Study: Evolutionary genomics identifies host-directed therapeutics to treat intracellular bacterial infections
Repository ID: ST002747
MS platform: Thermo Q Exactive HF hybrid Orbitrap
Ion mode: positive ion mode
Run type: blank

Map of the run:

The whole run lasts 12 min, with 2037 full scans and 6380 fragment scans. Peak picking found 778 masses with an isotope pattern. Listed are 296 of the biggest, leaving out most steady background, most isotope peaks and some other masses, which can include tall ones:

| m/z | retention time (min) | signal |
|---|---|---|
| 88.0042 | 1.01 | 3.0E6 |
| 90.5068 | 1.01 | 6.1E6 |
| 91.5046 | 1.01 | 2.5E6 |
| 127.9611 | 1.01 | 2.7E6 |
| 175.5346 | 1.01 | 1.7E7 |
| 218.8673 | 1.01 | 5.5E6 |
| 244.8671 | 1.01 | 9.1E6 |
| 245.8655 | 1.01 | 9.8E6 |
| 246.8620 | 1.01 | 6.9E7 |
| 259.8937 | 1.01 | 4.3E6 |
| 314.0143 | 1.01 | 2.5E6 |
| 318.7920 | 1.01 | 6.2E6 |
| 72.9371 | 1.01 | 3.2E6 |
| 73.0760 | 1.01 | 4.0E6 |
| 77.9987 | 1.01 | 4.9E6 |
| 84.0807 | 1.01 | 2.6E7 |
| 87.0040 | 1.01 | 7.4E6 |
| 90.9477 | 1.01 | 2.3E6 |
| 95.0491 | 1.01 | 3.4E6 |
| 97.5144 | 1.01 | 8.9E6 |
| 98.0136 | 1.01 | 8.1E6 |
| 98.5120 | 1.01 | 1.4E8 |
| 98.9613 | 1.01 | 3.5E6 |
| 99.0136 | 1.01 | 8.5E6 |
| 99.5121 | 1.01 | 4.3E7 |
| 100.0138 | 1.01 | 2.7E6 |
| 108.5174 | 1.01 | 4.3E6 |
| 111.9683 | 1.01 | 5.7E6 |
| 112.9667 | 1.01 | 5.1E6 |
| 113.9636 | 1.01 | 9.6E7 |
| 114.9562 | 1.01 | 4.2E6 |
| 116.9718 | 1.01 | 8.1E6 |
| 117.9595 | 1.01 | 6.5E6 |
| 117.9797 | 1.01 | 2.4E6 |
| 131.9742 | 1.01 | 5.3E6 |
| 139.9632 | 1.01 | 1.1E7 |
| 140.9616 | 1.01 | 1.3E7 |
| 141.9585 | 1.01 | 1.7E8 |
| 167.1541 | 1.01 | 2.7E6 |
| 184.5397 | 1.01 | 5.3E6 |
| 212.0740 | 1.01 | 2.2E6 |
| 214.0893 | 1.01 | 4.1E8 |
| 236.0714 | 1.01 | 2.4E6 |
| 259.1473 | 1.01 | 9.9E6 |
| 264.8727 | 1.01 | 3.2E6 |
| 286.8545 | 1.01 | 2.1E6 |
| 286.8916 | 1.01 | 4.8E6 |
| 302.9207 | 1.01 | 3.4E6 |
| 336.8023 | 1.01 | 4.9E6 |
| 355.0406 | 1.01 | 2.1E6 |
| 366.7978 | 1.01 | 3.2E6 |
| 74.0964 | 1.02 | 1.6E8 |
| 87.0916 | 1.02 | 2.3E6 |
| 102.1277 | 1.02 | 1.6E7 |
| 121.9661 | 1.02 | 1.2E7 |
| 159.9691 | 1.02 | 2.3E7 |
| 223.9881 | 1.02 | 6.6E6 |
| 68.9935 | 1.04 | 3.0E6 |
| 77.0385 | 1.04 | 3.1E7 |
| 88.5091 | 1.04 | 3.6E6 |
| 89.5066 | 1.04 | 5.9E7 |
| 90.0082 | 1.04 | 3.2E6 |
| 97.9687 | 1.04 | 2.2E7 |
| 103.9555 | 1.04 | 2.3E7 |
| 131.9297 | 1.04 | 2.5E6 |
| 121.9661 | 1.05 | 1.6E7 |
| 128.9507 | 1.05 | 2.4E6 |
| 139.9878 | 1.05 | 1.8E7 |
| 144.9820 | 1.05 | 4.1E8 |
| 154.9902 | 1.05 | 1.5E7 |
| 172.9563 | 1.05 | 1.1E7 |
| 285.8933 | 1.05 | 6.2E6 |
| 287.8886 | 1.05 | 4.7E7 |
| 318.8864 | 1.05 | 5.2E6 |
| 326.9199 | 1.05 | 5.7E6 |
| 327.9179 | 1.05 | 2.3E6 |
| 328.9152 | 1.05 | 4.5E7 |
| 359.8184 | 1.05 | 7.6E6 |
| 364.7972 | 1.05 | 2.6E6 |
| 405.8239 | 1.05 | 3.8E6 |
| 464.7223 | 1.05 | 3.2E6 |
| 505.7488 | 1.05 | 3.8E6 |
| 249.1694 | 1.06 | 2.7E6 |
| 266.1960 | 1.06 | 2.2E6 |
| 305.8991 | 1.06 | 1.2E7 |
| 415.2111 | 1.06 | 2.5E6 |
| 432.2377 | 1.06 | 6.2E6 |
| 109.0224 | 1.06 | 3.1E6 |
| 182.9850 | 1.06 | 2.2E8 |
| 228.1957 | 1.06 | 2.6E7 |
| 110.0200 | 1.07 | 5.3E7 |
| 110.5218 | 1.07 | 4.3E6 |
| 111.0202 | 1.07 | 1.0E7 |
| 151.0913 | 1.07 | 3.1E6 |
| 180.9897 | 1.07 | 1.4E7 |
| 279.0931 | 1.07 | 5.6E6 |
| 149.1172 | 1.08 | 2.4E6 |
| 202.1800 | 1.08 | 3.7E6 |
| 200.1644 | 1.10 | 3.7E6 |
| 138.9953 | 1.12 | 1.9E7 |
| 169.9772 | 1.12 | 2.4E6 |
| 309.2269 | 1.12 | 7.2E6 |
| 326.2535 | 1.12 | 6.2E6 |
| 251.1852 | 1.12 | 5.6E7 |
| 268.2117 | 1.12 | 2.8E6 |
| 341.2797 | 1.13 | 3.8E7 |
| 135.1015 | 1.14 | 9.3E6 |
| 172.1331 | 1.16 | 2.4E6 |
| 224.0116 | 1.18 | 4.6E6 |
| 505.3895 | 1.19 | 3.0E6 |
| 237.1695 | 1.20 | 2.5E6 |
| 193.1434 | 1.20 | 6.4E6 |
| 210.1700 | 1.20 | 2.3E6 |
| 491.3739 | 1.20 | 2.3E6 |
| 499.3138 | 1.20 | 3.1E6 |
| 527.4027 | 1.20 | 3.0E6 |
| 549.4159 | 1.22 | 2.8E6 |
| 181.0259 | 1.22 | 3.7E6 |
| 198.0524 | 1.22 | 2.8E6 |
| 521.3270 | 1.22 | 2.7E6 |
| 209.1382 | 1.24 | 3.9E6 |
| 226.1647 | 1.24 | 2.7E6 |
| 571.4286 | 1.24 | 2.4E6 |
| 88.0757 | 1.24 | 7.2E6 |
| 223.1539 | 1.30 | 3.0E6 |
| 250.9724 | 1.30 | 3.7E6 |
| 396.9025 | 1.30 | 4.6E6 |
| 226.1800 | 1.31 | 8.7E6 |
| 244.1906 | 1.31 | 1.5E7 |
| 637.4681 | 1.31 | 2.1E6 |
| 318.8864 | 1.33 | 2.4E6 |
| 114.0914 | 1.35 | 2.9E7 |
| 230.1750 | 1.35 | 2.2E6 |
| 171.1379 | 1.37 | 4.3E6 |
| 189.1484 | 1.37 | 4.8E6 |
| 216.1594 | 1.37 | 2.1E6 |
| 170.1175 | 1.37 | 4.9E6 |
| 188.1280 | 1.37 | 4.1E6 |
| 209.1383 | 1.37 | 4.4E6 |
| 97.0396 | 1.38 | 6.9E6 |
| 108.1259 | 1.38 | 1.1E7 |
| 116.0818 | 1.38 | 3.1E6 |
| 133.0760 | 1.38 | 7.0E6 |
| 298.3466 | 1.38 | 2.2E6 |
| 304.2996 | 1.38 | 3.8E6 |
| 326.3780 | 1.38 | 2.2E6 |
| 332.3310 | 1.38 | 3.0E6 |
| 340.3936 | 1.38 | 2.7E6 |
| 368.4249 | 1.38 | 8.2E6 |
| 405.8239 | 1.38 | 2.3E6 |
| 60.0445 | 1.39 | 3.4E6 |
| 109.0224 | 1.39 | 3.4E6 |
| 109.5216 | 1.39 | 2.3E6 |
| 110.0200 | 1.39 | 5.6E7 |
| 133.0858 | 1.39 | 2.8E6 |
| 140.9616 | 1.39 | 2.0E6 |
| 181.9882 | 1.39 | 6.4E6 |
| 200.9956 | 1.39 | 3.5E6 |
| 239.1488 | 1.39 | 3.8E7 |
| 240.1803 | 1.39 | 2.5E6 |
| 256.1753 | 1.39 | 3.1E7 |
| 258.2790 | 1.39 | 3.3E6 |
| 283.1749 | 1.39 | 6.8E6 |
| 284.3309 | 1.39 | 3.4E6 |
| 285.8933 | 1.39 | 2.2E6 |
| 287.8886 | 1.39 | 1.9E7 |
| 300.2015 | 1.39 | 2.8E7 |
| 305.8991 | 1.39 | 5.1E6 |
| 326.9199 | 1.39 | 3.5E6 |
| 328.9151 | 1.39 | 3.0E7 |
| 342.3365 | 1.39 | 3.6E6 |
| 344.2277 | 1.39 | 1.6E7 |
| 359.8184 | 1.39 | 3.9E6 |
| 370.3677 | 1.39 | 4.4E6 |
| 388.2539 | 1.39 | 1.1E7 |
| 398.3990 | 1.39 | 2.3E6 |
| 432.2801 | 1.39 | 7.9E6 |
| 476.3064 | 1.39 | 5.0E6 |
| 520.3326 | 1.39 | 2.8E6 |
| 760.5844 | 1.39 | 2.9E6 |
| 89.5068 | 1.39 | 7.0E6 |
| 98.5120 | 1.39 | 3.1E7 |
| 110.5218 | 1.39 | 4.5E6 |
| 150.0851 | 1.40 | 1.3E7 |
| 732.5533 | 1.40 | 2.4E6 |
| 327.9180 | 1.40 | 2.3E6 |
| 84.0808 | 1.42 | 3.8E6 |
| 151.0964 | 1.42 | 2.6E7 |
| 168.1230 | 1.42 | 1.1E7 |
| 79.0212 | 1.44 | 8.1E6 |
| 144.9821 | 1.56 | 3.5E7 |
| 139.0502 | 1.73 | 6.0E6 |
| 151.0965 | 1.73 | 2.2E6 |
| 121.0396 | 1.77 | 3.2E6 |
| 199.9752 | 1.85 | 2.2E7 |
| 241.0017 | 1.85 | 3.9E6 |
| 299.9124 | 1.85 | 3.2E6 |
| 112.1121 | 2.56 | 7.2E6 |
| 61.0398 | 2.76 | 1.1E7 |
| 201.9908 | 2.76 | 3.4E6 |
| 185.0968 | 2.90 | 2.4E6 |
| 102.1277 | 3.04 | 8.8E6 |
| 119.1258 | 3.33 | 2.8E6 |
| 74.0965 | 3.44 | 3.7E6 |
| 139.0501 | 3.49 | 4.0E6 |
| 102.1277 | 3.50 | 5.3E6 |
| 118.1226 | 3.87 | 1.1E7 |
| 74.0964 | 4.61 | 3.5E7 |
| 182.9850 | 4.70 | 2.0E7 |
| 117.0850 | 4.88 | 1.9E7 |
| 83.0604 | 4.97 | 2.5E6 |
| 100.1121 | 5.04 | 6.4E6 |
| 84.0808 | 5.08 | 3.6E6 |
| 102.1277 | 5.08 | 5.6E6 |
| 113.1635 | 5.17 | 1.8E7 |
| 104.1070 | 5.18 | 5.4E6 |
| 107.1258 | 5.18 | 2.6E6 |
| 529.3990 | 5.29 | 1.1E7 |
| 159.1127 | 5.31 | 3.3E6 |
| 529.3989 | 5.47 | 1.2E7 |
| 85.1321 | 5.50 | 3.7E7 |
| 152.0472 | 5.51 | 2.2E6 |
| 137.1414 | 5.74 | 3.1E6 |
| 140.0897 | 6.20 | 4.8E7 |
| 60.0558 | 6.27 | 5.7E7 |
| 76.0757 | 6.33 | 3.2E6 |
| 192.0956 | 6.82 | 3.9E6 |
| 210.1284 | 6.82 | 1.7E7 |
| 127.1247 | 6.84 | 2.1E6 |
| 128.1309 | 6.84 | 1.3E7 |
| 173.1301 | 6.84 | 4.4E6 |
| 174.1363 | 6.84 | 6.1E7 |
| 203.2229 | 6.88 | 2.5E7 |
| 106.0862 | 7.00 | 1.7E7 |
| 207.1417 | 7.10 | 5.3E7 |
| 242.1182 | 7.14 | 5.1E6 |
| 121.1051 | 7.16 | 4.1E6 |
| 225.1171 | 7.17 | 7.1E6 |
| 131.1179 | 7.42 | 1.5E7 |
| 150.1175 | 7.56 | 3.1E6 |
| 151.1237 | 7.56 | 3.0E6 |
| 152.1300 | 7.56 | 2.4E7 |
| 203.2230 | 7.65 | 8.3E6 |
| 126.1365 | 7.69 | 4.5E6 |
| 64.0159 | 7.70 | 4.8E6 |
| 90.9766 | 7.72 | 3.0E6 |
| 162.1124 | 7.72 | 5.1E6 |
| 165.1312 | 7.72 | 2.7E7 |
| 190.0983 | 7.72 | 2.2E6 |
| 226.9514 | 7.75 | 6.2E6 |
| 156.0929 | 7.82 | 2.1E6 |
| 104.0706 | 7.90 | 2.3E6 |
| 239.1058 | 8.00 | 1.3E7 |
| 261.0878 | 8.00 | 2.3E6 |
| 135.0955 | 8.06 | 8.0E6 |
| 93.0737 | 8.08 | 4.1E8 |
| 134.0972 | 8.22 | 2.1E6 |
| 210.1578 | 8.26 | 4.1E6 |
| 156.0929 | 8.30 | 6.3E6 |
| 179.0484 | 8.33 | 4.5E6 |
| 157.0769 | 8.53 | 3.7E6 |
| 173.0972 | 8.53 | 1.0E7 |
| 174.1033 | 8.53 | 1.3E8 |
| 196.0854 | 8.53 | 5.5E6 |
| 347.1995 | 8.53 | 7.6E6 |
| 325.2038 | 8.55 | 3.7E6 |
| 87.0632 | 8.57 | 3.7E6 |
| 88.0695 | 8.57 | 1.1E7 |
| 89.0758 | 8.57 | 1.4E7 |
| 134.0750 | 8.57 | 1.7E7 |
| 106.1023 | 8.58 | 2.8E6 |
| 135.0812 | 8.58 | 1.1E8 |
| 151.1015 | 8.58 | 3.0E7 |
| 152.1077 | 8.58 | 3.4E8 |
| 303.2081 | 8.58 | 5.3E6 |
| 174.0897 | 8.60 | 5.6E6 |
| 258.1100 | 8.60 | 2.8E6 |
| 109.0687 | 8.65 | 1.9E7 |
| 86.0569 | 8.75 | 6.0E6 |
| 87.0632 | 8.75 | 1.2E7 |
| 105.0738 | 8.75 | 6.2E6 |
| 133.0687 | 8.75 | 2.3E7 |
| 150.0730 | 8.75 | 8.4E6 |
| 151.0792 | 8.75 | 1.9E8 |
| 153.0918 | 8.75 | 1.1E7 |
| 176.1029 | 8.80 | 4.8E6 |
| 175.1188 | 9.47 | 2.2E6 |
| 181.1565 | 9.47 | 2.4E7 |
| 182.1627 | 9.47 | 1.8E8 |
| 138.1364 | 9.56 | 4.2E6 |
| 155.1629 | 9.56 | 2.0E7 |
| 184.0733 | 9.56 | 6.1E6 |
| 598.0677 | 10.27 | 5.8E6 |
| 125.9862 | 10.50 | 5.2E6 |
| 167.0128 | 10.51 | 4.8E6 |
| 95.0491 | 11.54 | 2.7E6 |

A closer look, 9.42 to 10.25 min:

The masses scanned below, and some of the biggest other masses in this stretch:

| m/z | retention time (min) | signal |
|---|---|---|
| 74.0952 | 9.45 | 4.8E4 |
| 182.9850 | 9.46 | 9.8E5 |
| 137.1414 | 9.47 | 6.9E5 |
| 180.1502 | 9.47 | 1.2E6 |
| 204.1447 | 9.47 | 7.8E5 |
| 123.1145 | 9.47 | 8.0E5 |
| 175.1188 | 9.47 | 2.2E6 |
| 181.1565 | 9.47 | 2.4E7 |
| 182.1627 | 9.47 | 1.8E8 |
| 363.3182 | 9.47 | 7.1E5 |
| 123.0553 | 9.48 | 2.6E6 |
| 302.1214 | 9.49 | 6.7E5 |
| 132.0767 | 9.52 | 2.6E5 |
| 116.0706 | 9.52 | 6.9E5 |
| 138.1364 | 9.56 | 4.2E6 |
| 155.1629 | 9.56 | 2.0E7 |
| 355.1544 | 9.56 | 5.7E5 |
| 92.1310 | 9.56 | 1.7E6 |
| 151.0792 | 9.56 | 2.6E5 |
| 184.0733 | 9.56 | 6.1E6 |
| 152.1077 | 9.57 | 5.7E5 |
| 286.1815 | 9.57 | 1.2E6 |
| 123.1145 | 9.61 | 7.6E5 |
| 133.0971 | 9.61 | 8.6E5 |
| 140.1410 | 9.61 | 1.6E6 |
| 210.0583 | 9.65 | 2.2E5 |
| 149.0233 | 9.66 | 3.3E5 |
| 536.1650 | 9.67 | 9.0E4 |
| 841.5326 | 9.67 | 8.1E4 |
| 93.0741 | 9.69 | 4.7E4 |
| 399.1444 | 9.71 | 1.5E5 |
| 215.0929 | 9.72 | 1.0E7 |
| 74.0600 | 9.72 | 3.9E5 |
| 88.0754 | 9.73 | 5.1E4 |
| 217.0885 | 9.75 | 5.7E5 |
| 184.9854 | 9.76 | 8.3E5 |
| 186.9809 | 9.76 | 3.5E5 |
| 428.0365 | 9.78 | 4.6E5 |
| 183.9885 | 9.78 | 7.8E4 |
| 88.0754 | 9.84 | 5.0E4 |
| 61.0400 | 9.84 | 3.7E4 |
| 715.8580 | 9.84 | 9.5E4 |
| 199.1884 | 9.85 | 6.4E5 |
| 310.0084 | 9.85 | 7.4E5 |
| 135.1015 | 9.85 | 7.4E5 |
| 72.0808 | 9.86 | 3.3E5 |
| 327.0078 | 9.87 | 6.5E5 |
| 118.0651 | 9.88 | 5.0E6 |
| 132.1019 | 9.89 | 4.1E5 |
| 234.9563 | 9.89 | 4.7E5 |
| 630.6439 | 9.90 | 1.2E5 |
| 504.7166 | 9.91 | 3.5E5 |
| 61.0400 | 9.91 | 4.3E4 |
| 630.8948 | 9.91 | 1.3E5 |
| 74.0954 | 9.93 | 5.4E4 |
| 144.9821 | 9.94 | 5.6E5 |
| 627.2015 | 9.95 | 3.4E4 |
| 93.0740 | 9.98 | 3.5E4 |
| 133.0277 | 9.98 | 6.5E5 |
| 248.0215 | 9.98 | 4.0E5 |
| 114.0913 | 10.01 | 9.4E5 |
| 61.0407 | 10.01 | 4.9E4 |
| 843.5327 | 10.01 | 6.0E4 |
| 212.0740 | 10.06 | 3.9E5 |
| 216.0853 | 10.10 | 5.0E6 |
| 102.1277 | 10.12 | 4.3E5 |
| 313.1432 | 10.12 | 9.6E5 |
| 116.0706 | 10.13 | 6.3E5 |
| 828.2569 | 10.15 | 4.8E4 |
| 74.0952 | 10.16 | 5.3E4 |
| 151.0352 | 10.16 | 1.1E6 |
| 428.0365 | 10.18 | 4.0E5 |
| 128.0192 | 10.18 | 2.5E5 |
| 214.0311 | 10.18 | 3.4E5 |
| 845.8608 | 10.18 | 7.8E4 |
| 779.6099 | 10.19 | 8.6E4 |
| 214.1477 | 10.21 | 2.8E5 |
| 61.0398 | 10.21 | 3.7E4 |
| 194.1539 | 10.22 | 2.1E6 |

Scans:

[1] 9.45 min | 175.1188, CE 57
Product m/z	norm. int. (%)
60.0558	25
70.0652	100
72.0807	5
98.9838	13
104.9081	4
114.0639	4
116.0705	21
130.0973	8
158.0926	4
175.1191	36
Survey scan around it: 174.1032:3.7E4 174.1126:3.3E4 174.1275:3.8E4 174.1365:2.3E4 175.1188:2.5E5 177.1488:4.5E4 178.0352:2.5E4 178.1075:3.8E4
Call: Neutral formula C6H14N4O2 ([M+H]+); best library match Arginine, SMILES N=C(N)NCCCC(N)C(=O)O. Isomers are not excluded.
Assigned peaks: 175.1191 C6H15N4O2+ precursor | 158.0926 C6H12N3O2+ loss of NH3 | 130.0973 C5H12N3O+ loss of CH3NO | 116.0705 C5H10NO2+ loss of CH5N3 | 72.0807 C4H10N+ | 70.0652 C4H8N+

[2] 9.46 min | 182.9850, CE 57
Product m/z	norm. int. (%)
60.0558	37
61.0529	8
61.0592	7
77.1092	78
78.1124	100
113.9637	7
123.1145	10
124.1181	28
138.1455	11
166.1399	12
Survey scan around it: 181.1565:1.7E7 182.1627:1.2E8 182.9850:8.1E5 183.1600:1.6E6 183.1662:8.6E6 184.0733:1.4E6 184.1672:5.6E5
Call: Reads as inorganic or metal-containing ion. A better scan would help confirm this. Confidence 0.78. The spectrum may be mixed.

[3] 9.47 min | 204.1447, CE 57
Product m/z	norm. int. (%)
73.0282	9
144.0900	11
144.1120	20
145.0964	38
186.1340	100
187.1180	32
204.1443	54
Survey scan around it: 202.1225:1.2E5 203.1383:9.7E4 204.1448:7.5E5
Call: Neutral losses: NH3 to 187.1180, H2O to 186.1340. No confident formula. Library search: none.

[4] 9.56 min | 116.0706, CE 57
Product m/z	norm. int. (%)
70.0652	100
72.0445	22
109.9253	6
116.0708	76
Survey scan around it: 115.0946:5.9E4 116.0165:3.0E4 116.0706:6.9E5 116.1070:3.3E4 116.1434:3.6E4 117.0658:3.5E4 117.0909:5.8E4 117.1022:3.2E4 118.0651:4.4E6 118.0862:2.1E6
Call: Ion C5H10NO2+, likely [M+H]+ of C5H9NO2; structure open. Confidence 0.81.
Assigned peaks: 116.0708 C5H10NO2+ precursor | 72.0445 C3H6NO+ loss of C2H4O | 70.0652 C4H8N+ loss of CH2O2
Structure candidates for C5H9NO2 [M+H]+, most likely first: Proline, O=C(O)C1CCCN1 (0.17) | other (0.83)

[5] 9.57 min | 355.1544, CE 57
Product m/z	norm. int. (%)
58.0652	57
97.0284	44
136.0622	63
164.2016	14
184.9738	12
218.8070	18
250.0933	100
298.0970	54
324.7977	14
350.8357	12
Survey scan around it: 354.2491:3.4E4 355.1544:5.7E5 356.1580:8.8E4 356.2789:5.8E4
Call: [M]+ of C14H23N6O3S, probably S-Adenosylmethioninamine, C[S+](CCCN)CC1OC(n2cnc3c(N)ncnc32)C(O)C1O. Confidence 0.80. Class: 5'-deoxyribonucleosides.
Assigned peaks: 298.0970 C11H16N5O3S+ loss of C3H7N | 250.0933 C10H12N5O3+ | 136.0622 C5H6N5+ protonated adenine | 97.0284 C5H5O2+ | 58.0652 C3H8N+
Structure candidates for C14H23N6O3S [M]+, most likely first: S-Adenosylmethioninamine, C[S+](CCCN)CC1OC(n2cnc3c(N)ncnc32)C(O)C1O (0.80) | other (0.20)

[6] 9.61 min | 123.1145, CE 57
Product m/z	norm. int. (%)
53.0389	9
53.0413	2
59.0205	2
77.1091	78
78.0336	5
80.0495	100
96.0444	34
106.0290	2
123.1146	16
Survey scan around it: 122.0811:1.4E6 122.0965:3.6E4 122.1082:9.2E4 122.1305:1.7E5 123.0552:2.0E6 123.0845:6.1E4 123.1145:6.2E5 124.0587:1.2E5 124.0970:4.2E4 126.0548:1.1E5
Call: Neutral losses: CH2O2 to 77.1091. No confident formula. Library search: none. The spectrum may be mixed.

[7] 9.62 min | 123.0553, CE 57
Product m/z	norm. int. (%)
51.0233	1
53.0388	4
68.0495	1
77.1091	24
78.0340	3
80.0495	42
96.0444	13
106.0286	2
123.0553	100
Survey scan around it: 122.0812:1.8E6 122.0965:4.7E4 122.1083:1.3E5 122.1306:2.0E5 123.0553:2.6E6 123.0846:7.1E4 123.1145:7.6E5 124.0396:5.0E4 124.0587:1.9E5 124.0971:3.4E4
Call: [M+H]+ of C6H6N2O; probably Nicotinamide, NC(=O)c1cccnc1 or a near isomer. Confidence 0.72. Class: Pyridines and derivatives.
Assigned peaks: 123.0553 C6H7N2O+ precursor | 96.0444 C5H6NO+ loss of HCN | 80.0495 C5H6N+ loss of HNCO | 78.0340 C5H4N+ loss of CH3NO | 53.0388 C4H5+ loss of C2H2N2O
Structure candidates for C6H6N2O [M+H]+, most likely first: Nicotinamide, NC(=O)c1cccnc1 (0.43) | other (0.57)

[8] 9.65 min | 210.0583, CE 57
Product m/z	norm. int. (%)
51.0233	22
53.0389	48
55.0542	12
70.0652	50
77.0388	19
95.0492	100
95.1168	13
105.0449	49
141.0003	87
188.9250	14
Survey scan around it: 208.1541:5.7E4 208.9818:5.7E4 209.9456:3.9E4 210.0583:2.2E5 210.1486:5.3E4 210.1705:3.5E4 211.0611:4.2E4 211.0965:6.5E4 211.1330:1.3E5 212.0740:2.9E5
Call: Ion formula C10H12NO2S+; adduct and structure open. Confidence 0.98. Class: Benzene and substituted derivatives.
Assigned peaks: 141.0003 C6H5O2S+ loss of C4H7N | 95.0492 C6H7O+ | 77.0388 C6H5+ | 70.0652 C4H8N+ | 55.0542 C4H7+ | 53.0389 C4H5+ | 51.0233 C4H3+

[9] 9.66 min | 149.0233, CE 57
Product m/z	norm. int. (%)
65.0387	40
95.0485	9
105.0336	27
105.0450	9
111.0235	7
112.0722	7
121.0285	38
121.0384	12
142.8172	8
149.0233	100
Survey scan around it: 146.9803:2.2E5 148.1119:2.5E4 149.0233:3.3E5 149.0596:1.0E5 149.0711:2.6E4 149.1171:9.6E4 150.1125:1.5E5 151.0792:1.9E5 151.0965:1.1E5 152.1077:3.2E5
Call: Ion formula C8H5O3+; adduct and structure open. Possibly formed in the source. Confidence 1.00.
Assigned peaks: 149.0233 C8H5O3+ precursor | 121.0285 C7H5O2+ loss of CO | 105.0336 C7H5O+ loss of CO2 | 65.0387 C5H5+ loss of C3O3

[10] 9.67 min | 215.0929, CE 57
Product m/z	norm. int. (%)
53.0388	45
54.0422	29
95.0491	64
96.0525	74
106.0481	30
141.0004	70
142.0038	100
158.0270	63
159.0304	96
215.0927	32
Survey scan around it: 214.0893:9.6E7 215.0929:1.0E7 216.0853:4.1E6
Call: Neutral losses: C4H8 to 159.0304. Fragments with one fitting formula: 95.0491 C6H7O+, 53.0388 C4H5+. No confident formula. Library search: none.

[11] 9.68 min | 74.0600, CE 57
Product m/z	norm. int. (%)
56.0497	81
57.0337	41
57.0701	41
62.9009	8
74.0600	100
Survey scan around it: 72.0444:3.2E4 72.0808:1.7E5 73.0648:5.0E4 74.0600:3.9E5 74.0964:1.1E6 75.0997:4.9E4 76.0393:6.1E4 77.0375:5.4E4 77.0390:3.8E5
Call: Tentatively Aminoacetone, CC(=O)CN (C3H7NO, [M+H]+). Confidence 0.50. The spectrum may be mixed.
Assigned peaks: 74.0600 C3H8NO+ precursor | 57.0337 C3H5O+ loss of NH3 | 56.0497 C3H6N+ loss of H2O
Structure candidates for C3H7NO [M+H]+, most likely first: Aminoacetone, CC(=O)CN (0.50) | other (0.50)

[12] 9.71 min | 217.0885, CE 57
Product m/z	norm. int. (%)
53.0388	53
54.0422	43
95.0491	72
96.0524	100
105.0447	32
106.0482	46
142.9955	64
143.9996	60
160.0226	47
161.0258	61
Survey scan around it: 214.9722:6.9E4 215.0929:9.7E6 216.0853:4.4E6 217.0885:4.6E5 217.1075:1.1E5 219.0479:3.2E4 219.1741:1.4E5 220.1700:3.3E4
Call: Likely magnesium adduct ion: MgC4H16N3O4Na+. Confidence 0.55.

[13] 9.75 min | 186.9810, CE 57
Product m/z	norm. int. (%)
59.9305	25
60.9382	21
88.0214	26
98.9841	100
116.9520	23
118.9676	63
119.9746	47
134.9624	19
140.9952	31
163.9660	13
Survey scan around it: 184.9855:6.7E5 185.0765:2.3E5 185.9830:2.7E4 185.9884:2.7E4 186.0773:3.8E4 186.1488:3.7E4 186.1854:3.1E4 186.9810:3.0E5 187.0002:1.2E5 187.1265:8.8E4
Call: Reads as inorganic or metal-containing ion. Confidence 0.80.

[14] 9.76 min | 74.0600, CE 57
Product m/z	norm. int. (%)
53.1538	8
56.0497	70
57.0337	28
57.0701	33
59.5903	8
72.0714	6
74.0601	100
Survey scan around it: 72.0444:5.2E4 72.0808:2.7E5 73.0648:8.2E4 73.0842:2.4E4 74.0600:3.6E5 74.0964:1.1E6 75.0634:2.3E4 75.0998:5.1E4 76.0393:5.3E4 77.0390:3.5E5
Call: Tentatively Aminoacetone, CC(=O)CN (C3H7NO, [M+H]+). Confidence 0.51. The spectrum may be mixed.
Assigned peaks: 74.0601 C3H8NO+ precursor | 57.0337 C3H5O+ loss of NH3 | 56.0497 C3H6N+ loss of H2O
Structure candidates for C3H7NO [M+H]+, most likely first: Aminoacetone, CC(=O)CN (0.51) | other (0.49)

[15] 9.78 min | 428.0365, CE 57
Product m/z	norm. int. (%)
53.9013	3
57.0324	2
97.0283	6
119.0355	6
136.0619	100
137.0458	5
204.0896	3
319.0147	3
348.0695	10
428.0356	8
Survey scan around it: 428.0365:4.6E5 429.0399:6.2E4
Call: Tentatively Adenosine 5'-diphosphate, Nc1ncnc2c1ncn2C1OC(COP(=O)(O)OP(=O)(O)O)C(O)C1O (C10H15N5O10P2, [M+H]+). Confidence 0.69. Class: Purine nucleotides.
Assigned peaks: 428.0356 C10H16N5O10P2+ precursor | 348.0695 C10H15N5O7P+ loss of HPO3 | 137.0458 C5H5N4O+ | 136.0619 C5H6N5+ | 119.0355 C5H3N4+ | 97.0283 C5H5O2+
Structure candidates for C10H15N5O10P2 [M+H]+, most likely first: Adenosine 5'-diphosphate, Nc1ncnc2c1ncn2C1OC(COP(=O)(O)OP(=O)(O)O)C(O)C1O (0.69) | Adenosine 3',5'-diphosphate, Nc1ncnc2c1ncn2C1OC(COP(=O)(O)O)C(OP(=O)(O)O)C1O (0.05) | other (0.26)

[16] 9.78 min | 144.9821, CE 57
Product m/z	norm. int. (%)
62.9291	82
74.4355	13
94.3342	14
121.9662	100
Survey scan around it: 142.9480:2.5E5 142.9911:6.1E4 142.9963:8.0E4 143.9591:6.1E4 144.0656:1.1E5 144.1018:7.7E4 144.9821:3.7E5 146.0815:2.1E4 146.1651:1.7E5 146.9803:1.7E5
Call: Reads as inorganic or metal-containing ion. Confidence 0.80.

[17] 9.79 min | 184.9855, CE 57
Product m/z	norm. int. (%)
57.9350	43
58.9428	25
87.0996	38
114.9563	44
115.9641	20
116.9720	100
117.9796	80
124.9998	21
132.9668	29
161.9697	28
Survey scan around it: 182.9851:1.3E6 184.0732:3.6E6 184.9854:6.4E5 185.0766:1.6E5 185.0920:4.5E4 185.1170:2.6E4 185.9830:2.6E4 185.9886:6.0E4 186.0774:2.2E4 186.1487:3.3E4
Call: Reads as inorganic or metal-containing ion. Confidence 0.80.

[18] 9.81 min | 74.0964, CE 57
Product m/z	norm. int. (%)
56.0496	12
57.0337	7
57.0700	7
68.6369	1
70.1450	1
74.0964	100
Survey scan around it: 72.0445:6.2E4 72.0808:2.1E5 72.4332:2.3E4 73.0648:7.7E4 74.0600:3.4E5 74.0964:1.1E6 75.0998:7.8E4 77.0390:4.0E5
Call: Tentative composition C4H12N+.

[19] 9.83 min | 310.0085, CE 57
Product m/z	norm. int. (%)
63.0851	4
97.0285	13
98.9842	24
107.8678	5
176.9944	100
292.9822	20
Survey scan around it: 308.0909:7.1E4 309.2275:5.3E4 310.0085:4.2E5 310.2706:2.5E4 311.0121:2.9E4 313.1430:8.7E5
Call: Neutral losses: NH3 to 292.9822. Fragments with one fitting formula: 97.0285 C5H5O2+. Candidate ion formulas, none certain: C10H10NNaO7P+, score 0.35. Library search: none.

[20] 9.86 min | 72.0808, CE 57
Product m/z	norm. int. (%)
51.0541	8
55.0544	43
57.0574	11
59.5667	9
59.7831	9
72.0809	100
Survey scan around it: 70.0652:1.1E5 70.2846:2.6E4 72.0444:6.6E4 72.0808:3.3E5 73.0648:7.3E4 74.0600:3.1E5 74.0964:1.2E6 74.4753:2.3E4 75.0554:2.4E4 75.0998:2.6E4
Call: Ion formula C4H10N+; adduct and structure open. Possibly formed in the source. Confidence 1.00.
Assigned peaks: 72.0809 C4H10N+ precursor | 55.0544 C4H7+ loss of NH3

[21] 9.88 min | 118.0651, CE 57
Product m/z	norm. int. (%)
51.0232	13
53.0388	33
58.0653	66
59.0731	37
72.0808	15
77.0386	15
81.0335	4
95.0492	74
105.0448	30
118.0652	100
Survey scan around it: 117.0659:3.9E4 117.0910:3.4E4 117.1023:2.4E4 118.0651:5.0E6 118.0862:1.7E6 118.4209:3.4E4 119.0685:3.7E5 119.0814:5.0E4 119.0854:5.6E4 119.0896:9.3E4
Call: Ion formula C8H8N+; adduct and structure open.

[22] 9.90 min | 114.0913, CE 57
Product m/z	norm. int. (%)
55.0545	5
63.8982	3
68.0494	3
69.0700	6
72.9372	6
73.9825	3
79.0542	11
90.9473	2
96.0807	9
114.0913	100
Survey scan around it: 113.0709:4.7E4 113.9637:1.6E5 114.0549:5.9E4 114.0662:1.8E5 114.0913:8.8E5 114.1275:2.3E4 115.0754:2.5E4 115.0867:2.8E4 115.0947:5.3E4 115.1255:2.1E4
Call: Tentatively Caprolactam, OC1=NCCCCC1 (C6H11NO, [M+H]+). Confidence 0.64.
Assigned peaks: 114.0913 C6H12NO+ precursor | 96.0807 C6H10N+ loss of H2O | 79.0542 C6H7+ loss of H2O + NH3 | 69.0700 C5H9+ loss of CH3NO | 68.0494 C4H6N+ loss of C2H6O | 55.0545 C4H7+ loss of C2H5NO
Structure candidates, most likely first: Caprolactam, OC1=NCCCCC1 as [M+H]+ (0.64) | Aminocaproic acid, NCCCCCC(=O)O as [M+H-H2O]+ (0.04) | other (0.32)

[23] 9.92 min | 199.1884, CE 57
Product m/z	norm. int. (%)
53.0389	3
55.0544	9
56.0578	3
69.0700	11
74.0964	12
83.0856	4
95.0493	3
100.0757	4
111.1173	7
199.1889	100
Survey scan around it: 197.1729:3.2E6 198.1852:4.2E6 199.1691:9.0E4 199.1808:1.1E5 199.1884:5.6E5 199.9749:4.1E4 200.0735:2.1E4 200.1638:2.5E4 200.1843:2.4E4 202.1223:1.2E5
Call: Tentatively Azacyclotridecan-2-one, O=C1CCCCCCCCCCCN1 (C12H23NO, [M+H]+). The selected precursor is its M+1 isotope peak. Confidence 0.52.

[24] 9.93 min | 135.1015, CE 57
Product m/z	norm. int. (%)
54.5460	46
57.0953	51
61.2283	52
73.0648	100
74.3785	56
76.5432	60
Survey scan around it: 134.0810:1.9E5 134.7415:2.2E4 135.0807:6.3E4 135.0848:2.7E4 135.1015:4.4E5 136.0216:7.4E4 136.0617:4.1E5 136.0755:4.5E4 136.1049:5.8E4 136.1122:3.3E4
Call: Ion formula C6H15O3+; adduct and structure open. A better scan would help confirm this. Much of the strong signal is not assigned to this ion.

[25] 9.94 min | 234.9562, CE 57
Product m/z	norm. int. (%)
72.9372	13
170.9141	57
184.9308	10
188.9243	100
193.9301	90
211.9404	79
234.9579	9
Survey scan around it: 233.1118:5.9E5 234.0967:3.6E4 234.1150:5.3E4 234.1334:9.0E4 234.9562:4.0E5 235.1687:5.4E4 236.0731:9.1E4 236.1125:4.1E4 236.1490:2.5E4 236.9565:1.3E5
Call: Reads as inorganic or metal-containing ion. Confidence 0.80.

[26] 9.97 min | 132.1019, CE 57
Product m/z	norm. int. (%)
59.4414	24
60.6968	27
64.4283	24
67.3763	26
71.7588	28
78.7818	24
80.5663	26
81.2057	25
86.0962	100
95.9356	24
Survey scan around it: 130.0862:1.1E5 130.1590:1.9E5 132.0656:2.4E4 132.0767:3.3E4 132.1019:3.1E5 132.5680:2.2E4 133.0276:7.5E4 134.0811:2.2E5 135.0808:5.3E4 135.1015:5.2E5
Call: Ion C6H14NO2+, likely [M+H]+ of C6H13NO2; structure open. Much of the strong signal is not assigned to this ion.

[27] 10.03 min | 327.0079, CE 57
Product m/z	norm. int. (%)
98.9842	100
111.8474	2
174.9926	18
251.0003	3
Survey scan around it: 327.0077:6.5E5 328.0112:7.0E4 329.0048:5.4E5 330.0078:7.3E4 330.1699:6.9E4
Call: Tentative composition C9H19Cl3O4P+. Confidence 0.80.
Structure candidates for C9H18Cl3O4P [M+H]+, most likely first: Tris(2-chloropropyl) phosphate, CC(Cl)COP(=O)(OCC(C)Cl)OCC(C)Cl (0.39) | Tris(1-chloro-2-propyl)phosphate, CC(CCl)OP(=O)(OC(C)CCl)OC(C)CCl (0.17) | bis(1-chloropropan-2-yl) 2-chloropropyl phosphate, CC(Cl)COP(=O)(OC(C)CCl)OC(C)CCl (0.06) | 1-chloropropan-2-yl bis(2-chloropropyl) phosphate, CC(Cl)COP(=O)(OCC(C)Cl)OC(C)CCl (0.04) | Tris(3-chloropropyl) phosphate, O=P(OCCCCl)(OCCCCl)OCCCCl (0.04) | other (0.30)

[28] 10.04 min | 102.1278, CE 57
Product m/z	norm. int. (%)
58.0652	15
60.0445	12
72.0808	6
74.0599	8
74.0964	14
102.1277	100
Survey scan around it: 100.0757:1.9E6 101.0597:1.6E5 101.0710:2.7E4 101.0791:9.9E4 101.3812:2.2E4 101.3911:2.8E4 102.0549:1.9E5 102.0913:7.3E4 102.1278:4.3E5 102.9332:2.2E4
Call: Tentatively Triethylamine, CCN(CC)CC (C6H15N, [M+H]+). Confidence 0.60. Class: Organonitrogen compounds.
Assigned peaks: 102.1277 C6H16N+ precursor | 74.0964 C4H12N+ loss of C2H4 | 72.0808 C4H10N+ loss of C2H6 | 58.0652 C3H8N+ loss of C3H8
Structure candidates for C6H15N [M+H]+, most likely first: Triethylamine, CCN(CC)CC (0.60) | other (0.40)

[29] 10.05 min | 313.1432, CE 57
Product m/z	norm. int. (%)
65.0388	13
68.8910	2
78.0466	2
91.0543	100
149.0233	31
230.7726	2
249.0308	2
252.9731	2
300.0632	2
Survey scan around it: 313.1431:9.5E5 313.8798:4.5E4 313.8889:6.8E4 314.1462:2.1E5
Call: [M+H]+ of C19H20O4; probably Benzyl butyl phthalate, CCCCOC(=O)c1ccccc1C(=O)OCc1ccccc1 or a near isomer. Confidence 0.84. Class: Benzene and substituted derivatives.
Assigned peaks: 149.0233 C8H5O3+ | 91.0543 C7H7+ | 65.0388 C5H5+

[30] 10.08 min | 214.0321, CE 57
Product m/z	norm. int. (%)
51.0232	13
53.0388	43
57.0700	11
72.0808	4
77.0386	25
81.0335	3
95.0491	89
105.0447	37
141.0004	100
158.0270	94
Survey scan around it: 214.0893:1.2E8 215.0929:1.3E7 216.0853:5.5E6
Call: No confident formula. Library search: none. The spectrum may be mixed.

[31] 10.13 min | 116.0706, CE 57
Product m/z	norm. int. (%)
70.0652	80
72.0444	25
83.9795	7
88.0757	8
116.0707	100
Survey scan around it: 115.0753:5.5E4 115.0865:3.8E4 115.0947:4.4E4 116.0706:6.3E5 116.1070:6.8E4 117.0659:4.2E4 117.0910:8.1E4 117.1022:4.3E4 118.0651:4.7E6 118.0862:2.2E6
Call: Ion formula C5H10NO2+; adduct and structure open. Confidence 1.00. Class: Carboxylic acids and derivatives.
Assigned peaks: 116.0707 C5H10NO2+ precursor | 88.0757 C4H10NO+ loss of CO | 72.0444 C3H6NO+ loss of C2H4O | 70.0652 C4H8N+ loss of CH2O2
Structure candidates for C5H11NO3 [M+H-H2O]+, most likely first: N,N-Bis(2-hydroxyethyl)formamide, O=CN(CCO)CCO (0.25) | other (0.75)

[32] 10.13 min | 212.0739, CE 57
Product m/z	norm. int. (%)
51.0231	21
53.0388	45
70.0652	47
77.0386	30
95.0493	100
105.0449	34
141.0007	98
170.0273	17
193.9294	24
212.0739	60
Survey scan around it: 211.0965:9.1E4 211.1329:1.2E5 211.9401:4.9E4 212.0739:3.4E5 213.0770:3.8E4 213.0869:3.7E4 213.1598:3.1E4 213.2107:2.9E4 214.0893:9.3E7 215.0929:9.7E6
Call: [M+H]+ of C10H13NO2S, probably 1-(benzenesulfonyl)pyrrolidine, O=S(=O)(c1ccccc1)N1CCCC1. Confidence 0.76.
Assigned peaks: 212.0739 C10H14NO2S+ precursor | 170.0273 C7H8NO2S+ loss of C3H6 | 141.0007 C6H5O2S+ loss of C4H9N | 95.0493 C6H7O+ | 77.0386 C6H5+ phenyl | 70.0652 C4H8N+ pyrrolinium (proline/pyrrolidine immonium) | 53.0388 C4H5+ | 51.0231 C4H3+
Structure candidates for C10H13NO2S [M+H]+, most likely first: 1-(benzenesulfonyl)pyrrolidine, O=S(=O)(c1ccccc1)N1CCCC1 (0.76) | other (0.24)

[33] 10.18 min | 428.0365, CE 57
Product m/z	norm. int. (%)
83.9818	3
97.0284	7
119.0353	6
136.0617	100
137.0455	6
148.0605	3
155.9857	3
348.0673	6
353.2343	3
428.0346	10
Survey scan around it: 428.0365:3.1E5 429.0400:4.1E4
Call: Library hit: Adenosine 5'-diphosphate; C10H15N5O10P2; [M+H]+; Nc1ncnc2c1ncn2C1OC(COP(=O)(O)OP(=O)(O)O)C(O)C1O. Alternative with the same formula: Adenosine 3',5'-diphosphate (Nc1ncnc2c1ncn2C1OC(COP(=O)(O)O)C(OP(=O)(O)O)C1O). Class: Nucleosides, nucleotides, and analogues / Purine nucleotides.
Assigned peaks: 428.0346 C10H16N5O10P2+ precursor | 148.0605 C5H10NO4+ | 137.0455 C5H5N4O+ | 136.0617 C5H6N5+ | 119.0353 C5H3N4+ | 97.0284 C5H5O2+

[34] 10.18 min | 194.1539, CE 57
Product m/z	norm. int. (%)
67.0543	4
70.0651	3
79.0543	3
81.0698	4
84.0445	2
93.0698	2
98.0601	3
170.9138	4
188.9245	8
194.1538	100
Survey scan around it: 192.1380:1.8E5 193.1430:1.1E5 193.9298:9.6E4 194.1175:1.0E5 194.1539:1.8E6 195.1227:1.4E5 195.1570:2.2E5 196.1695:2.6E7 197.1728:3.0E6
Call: Ion formula C12H20NO+; adduct and structure open. Confidence 0.99.
Assigned peaks: 194.1538 C12H20NO+ precursor | 98.0601 C5H8NO+ loss of C7H12 | 93.0698 C7H9+ | 84.0445 C4H6NO+ | 81.0698 C6H9+ | 79.0543 C6H7+ | 70.0651 C4H8N+ | 67.0543 C5H7+

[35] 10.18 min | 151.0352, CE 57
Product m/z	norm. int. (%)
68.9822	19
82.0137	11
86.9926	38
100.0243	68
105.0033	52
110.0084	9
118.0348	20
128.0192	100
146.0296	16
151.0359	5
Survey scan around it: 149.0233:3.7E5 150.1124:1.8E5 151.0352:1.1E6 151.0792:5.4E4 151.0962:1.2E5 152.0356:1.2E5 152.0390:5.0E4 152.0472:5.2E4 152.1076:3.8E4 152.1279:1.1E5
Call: Likely magnesium adduct ion: MgC5H7N2O2+. Confidence 0.79.

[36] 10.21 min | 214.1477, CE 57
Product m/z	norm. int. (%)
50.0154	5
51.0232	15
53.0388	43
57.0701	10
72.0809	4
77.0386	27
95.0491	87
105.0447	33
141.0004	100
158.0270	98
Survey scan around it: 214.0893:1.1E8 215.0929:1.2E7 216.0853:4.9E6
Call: No confident formula. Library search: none. The spectrum may be mixed.

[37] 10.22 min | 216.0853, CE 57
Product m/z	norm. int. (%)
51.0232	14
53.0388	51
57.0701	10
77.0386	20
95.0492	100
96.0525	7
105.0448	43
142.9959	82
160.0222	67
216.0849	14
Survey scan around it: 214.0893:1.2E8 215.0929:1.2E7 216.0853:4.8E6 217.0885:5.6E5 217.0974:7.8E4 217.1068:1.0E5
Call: Neutral losses: C4H8 to 160.0222. Fragments with one fitting formula: 105.0448 C6H5N2+, 95.0492 C6H7O+, 77.0386 C6H5+, 57.0701 C4H9+, 53.0388 C4H5+, 51.0232 C4H3+. No confident formula. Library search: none.

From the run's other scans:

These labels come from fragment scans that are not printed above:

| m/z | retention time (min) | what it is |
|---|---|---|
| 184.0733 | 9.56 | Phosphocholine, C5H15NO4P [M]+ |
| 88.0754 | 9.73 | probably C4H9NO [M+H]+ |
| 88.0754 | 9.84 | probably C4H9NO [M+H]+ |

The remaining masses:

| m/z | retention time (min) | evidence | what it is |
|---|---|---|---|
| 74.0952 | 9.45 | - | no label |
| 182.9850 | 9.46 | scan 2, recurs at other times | probably an inorganic or metal-containing ion (perhaps background, or a peak's tail) |
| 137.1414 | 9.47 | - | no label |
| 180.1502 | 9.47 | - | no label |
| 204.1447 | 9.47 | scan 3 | no label |
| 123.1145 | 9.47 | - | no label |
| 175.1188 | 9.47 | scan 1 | putatively Arginine, C6H14N4O2 [M+H]+ |
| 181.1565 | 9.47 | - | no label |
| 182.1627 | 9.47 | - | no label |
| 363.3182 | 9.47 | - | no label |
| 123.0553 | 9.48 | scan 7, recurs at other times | likely Nicotinamide or an isomer, C6H6N2O [M+H]+ (perhaps background, or a peak's tail) |
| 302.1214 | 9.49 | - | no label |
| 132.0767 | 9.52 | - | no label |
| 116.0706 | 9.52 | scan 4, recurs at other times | probably C5H9NO2 [M+H]+ (perhaps background, or a peak's tail) |
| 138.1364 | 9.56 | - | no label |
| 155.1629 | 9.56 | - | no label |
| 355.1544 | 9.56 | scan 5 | likely S-Adenosylmethioninamine, C14H23N6O3S [M]+ |
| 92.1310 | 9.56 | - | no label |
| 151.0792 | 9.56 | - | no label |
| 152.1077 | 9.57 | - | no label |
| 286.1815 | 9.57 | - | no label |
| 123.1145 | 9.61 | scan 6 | no label |
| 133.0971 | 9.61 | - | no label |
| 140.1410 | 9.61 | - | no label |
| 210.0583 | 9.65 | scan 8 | C10H12NO2S+ |
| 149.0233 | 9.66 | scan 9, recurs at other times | C8H5O3+ (perhaps background, or a peak's tail) |
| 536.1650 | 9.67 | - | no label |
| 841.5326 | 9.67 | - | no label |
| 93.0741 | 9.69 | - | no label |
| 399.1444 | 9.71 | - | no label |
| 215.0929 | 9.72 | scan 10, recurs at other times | no label (perhaps background, or a peak's tail) |
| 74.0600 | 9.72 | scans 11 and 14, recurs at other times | tentatively Aminoacetone, C3H7NO [M+H]+ (the spectrum may be mixed) (perhaps background, or a peak's tail) |
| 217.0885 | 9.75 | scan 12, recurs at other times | probably a magnesium adduct ion (perhaps background, or a peak's tail) |
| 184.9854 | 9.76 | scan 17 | probably an inorganic or metal-containing ion |
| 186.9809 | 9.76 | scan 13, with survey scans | probably an isotope peak of 184.9854 |
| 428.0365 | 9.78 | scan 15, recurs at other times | tentatively Adenosine 5'-diphosphate, C10H15N5O10P2 [M+H]+ (perhaps background, or a peak's tail) |
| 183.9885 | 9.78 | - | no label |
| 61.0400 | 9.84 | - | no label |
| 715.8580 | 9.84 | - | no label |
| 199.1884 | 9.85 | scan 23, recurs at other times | perhaps an isotope peak of C12H24NO+ (perhaps background, or a peak's tail) |
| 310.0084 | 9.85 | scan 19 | no label |
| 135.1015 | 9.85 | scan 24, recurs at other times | probably C6H15O3+ (the spectrum may be mixed) (perhaps background, or a peak's tail) |
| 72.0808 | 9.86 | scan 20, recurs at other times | C4H10N+ (perhaps background, or a peak's tail) |
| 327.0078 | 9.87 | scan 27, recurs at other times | tentatively C9H19Cl3O4P+ (perhaps background, or a peak's tail) |
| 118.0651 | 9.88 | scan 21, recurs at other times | probably C8H8N+ (perhaps background, or a peak's tail) |
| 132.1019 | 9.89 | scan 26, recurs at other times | probably C6H13NO2 [M+H]+ (the spectrum may be mixed) (perhaps background, or a peak's tail) |
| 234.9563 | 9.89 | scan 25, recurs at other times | probably an inorganic or metal-containing ion (perhaps background, or a peak's tail) |
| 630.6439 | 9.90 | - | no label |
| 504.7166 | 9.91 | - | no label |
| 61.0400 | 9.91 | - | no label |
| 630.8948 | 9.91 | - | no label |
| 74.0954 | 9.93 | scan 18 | tentatively C4H12N+ |
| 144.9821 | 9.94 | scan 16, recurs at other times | probably an inorganic or metal-containing ion (perhaps background, or a peak's tail) |
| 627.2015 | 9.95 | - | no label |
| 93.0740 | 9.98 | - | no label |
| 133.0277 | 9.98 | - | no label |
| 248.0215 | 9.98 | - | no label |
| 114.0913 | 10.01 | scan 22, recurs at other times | tentatively Caprolactam, C6H11NO [M+H]+, usually a lab contaminant (perhaps background, or a peak's tail) |
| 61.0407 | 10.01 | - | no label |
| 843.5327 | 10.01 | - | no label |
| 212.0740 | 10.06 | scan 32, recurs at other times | likely 1-(benzenesulfonyl)pyrrolidine, C10H13NO2S [M+H]+ (perhaps background, or a peak's tail) |
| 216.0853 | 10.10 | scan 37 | no label |
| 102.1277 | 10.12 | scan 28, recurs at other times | tentatively Triethylamine, C6H15N [M+H]+, usually a lab contaminant (perhaps background, or a peak's tail) |
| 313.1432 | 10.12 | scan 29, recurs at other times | likely Benzyl butyl phthalate or an isomer, C19H20O4 [M+H]+, usually a lab contaminant (perhaps background, or a peak's tail) |
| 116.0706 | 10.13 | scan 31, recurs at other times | C5H10NO2+ (perhaps background, or a peak's tail) |
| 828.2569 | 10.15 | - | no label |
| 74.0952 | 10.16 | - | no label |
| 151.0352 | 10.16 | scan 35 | probably a magnesium adduct ion |
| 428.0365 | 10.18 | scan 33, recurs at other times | putatively Adenosine 5'-diphosphate or an isomer, C10H15N5O10P2 [M+H]+ (perhaps background, or a peak's tail) |
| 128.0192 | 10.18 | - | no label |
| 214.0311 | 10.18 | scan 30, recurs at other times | no label (perhaps background, or a peak's tail) |
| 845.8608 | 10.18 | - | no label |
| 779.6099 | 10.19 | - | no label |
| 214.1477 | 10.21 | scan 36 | no label |
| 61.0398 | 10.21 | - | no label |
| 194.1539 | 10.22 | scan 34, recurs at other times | C12H20NO+ (perhaps background, or a peak's tail) |